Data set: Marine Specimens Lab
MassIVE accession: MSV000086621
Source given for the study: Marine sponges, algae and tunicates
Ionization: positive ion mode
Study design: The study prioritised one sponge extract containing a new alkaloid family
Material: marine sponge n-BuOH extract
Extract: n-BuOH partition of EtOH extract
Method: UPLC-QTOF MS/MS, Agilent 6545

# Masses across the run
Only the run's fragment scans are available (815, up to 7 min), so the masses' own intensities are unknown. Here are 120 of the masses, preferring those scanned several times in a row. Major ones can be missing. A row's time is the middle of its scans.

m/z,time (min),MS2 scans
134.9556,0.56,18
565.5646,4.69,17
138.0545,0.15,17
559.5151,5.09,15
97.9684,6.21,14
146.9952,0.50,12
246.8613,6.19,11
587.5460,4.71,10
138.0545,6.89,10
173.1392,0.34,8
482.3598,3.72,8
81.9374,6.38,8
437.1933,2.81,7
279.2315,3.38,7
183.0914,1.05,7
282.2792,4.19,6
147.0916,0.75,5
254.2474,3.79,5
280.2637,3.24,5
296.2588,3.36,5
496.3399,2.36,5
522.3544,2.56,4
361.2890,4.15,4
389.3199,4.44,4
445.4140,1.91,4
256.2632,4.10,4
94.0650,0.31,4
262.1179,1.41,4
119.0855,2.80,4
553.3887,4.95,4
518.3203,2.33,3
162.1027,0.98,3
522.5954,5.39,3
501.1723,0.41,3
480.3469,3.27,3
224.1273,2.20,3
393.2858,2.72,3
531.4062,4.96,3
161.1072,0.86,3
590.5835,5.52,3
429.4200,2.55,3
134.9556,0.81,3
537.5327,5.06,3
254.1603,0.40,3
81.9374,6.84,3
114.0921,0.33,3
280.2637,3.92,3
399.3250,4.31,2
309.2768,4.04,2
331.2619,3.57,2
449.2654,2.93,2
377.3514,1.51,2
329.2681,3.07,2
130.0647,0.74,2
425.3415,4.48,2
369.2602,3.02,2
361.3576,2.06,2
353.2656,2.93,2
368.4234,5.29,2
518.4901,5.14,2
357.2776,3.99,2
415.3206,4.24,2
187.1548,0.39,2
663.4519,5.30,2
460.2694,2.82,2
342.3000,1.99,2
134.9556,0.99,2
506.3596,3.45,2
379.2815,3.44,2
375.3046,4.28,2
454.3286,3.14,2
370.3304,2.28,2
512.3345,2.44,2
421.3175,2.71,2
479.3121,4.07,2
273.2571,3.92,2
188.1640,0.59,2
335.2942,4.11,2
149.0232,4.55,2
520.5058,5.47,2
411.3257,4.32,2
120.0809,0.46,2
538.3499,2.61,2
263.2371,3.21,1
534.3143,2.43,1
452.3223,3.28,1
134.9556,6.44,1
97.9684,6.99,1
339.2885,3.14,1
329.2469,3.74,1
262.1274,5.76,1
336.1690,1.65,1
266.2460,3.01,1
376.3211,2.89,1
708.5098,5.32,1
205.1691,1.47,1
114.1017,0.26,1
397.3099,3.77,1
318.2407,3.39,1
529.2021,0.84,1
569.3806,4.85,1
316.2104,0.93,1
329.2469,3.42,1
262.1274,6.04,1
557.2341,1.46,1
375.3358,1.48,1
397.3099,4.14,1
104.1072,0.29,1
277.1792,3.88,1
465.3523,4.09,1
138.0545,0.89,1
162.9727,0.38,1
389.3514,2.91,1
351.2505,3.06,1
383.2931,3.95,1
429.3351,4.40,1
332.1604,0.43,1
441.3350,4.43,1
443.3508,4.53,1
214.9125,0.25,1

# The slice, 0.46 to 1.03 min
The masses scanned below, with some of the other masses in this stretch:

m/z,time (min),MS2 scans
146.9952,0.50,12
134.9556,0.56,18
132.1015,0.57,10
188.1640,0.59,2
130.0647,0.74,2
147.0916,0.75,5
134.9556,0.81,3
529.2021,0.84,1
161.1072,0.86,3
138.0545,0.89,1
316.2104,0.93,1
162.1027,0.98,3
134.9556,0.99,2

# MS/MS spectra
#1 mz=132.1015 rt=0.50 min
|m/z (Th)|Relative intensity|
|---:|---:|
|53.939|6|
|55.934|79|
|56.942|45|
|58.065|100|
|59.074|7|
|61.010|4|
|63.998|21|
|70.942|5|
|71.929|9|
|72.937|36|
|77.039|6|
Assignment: Likely formula C6H13NO2 ([M+H]+, ion C6H14NO2+). Much of the strong signal is not assigned to this ion.

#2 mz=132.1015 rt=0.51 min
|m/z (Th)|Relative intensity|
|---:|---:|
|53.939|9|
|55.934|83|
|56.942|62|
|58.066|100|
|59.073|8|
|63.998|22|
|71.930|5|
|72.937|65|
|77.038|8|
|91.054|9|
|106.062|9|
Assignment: Likely formula C6H13NO2 ([M+H]+, ion C6H14NO2+). Much of the strong signal is not assigned to this ion.

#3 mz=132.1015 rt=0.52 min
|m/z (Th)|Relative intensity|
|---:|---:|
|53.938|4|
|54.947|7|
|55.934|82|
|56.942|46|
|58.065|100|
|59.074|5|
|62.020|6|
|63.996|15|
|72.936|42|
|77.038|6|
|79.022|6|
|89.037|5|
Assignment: Likely formula C6H13NO2 ([M+H]+, ion C6H14NO2+). Much of the strong signal is not assigned to this ion.

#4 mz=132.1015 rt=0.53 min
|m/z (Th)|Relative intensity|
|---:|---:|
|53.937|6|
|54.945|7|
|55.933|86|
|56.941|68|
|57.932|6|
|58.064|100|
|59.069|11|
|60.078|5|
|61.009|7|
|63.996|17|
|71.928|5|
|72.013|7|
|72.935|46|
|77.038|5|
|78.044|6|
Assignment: Likely formula C6H13NO2 ([M+H]+, ion C6H14NO2+). Much of the strong signal is not assigned to this ion.

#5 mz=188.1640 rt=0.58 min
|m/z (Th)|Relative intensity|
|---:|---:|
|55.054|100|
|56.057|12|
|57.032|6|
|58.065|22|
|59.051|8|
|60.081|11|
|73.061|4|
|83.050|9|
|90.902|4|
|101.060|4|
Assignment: Likely formula C10H22NO2 ([M]+, ion C10H22NO2+).
Fragment ions: m/z 55.054 C4H7+ | m/z 58.065 C3H8N+ | m/z 60.081 C3H10N+ | m/z 83.050 C5H7O+ | m/z 101.060 C5H9O2+ (C5H13N lost)
Possible structures for C10H22NO2 [M]+ (probability): CCOC(=O)CCCC[N+](C)(C)C (in silico) 0.18 | something else 0.82

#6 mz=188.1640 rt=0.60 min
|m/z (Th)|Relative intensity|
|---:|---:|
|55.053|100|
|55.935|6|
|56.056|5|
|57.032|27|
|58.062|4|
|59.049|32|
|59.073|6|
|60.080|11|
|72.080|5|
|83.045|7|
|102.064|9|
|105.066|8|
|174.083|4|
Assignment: Likely formula C10H22NO2 ([M]+, ion C10H22NO2+). A better scan would help confirm this.
Fragment ions: m/z 55.053 C4H7+ | m/z 57.032 C3H5O+ | m/z 59.049 C3H7O+ | m/z 60.080 C3H10N+ | m/z 72.080 C4H10N+
Possible structures for C10H22NO2 [M]+ (probability): CCOC(=O)CCCC[N+](C)(C)C (in silico) 0.17 | something else 0.83

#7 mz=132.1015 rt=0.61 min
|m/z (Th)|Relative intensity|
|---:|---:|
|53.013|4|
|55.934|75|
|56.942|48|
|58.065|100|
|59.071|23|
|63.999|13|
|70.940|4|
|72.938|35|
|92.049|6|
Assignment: Ion formula probably C6H14NO2+. A better scan would help confirm this. Much of the strong signal is not assigned to this ion.

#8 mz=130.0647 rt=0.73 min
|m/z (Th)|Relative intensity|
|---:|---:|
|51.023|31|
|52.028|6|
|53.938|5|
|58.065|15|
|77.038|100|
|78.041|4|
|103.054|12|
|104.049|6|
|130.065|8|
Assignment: Composition C9H8N+; not identified further.
Fragment ions: m/z 51.023 C4H3+ (C5H5N lost) | m/z 77.038 C6H5+ (C3H3N lost) | m/z 103.054 C8H7+ (HCN lost) | m/z 104.049 C7H6N+ (C2H2 lost) | m/z 130.065 C9H8N+ precursor

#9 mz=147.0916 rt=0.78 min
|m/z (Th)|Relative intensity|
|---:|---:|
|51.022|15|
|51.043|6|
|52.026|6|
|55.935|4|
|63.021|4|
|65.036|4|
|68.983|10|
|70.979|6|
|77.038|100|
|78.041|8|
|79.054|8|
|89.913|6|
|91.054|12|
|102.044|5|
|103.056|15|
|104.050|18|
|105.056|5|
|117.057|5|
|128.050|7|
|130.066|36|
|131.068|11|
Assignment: Likely formula C9H10N2 ([M+H]+, ion C9H11N2+).
Fragment ions: m/z 51.022 C4H3+ (C5H8N2 lost) | m/z 77.038 C6H5+ (C3H6N2 lost) | m/z 79.054 C6H7+ (C3H4N2 lost) | m/z 91.054 C7H7+ (C2H4N2 lost) | m/z 103.056 C8H7+ (CH4N2 lost) | m/z 104.050 C7H6N+ (C2H5N lost) | m/z 130.066 C9H8N+ (NH3 lost)

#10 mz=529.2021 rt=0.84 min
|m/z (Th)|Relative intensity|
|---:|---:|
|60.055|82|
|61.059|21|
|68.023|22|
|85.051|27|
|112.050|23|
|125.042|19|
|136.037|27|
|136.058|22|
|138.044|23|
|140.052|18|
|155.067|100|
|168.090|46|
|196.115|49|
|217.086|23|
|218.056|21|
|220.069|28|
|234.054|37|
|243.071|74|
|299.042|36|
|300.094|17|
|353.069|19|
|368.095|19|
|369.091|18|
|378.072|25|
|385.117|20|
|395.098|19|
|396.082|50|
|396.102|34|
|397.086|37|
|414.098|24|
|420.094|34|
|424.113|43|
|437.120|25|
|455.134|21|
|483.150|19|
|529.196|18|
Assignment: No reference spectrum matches. Formula: undetermined. Low-mass fragments fit 68.023 C2H2N3+.

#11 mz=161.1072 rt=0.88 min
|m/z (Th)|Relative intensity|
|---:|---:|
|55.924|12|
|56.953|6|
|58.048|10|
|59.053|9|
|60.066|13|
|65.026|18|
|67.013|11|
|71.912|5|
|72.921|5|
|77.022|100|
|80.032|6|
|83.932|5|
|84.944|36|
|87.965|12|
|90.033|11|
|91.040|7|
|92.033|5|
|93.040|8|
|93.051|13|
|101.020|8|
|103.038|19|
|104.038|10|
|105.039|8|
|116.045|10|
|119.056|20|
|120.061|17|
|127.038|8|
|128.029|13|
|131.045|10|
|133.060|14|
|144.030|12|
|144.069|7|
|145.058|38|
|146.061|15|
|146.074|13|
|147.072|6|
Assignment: Composition C10H13N2+; not identified further. A better scan would help confirm this. Much of the strong signal is not assigned to this ion.

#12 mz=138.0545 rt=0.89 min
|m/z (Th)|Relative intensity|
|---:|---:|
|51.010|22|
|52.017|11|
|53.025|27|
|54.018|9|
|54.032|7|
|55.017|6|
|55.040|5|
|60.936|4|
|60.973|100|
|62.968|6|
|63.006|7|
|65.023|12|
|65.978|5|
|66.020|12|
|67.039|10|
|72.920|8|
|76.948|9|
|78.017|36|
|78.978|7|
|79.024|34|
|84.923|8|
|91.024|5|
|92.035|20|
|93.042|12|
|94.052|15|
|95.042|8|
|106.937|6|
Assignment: Ion formula probably C7H8NO2+. Much of the strong signal is not assigned to this ion.

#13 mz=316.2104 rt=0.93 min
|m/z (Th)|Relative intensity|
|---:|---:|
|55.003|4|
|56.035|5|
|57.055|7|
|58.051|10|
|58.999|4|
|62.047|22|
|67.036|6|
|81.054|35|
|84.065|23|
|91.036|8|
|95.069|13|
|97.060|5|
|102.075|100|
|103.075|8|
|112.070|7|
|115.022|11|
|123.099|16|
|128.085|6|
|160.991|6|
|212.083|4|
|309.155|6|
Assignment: Ion formula probably C16H30NO5+. A better scan would help confirm this.

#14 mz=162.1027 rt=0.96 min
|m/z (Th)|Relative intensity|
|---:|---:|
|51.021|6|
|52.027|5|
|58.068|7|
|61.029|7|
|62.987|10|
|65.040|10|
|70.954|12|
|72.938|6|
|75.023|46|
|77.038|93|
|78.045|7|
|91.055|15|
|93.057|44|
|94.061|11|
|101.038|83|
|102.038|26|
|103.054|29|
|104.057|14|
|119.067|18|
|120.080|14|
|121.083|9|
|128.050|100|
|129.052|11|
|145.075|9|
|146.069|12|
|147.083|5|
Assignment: Ion formula probably C9H12N3+.
Fragment ions: m/z 65.040 C5H5+ (C4H7N3 lost) | m/z 77.038 C6H5+ (C3H7N3 lost) | m/z 91.055 C7H7+ (C2H5N3 lost) | m/z 101.038 C8H5+ (CH7N3 lost) | m/z 103.054 C8H7+ (CH5N3 lost) | m/z 120.080 C8H10N+ (CH2N2 lost) | m/z 145.075 C9H9N2+ (NH3 lost)

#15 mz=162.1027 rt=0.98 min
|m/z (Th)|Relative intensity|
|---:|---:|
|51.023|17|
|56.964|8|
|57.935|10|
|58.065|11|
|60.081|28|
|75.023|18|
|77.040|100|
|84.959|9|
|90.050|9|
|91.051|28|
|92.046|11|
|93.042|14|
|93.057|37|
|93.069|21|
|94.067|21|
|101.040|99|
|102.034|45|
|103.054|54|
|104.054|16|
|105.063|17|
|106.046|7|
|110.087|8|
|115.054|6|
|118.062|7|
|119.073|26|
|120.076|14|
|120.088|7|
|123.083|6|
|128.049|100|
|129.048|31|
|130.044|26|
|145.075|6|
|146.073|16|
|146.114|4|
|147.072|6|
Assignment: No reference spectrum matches. Ranked ion formulas (unconfirmed): C9H12N3+, score 0.74. If right, neutral C9H11N3, [M+H]+. If C9H12N3+: fragments: 145.075 C9H9N2+, 103.054 C8H7+, 102.034 C7H4N+, 101.040 C8H5+, 93.069 C7H9+, 77.040 C6H5+, 58.065 C3H8N+, 51.023 C4H3+.

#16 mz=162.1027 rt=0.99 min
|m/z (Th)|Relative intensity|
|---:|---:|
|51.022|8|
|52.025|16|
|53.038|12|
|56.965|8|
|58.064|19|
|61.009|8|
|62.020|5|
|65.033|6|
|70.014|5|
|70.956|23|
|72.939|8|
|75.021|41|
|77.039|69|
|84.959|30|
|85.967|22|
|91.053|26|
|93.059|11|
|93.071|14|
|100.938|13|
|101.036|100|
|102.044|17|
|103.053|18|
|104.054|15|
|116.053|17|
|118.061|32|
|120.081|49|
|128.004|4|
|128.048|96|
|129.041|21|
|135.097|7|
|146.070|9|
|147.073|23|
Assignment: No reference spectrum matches. Formula: undetermined. Low-mass fragments fit 120.081 C8H10N+, 77.039 C6H5+, 58.064 C3H8N+. Often a marker: 120.081 (phenylalanine immonium); isomers are possible.

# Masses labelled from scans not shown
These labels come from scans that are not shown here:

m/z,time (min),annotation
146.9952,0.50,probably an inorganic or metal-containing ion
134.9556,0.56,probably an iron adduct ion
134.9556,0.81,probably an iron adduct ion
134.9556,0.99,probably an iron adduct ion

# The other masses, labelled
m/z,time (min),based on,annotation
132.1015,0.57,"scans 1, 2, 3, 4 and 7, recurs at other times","probably C6H13NO2 [M+H]+ (the spectrum may be mixed) (perhaps background, or a peak's tail)"
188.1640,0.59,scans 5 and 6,probably C10H22NO2 [M]+
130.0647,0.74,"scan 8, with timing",probably [M+H-NH3]+ of the molecule that gives 147.0916 (C9H10N2)
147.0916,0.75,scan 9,probably C9H10N2 [M+H]+
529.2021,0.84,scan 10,unknown
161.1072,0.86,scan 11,probably C10H13N2+ (the spectrum may be mixed)
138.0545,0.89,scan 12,tentatively C7H8NO2+ (the spectrum may be mixed)
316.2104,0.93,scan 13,tentatively C16H30NO5+
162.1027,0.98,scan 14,tentatively C9H12N3+

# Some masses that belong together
- At 0.75 min, 2 masses probably come from one molecule, C9H10N2: 147.0916 [M+H]+ and 130.0647 [M+H-NH3]+.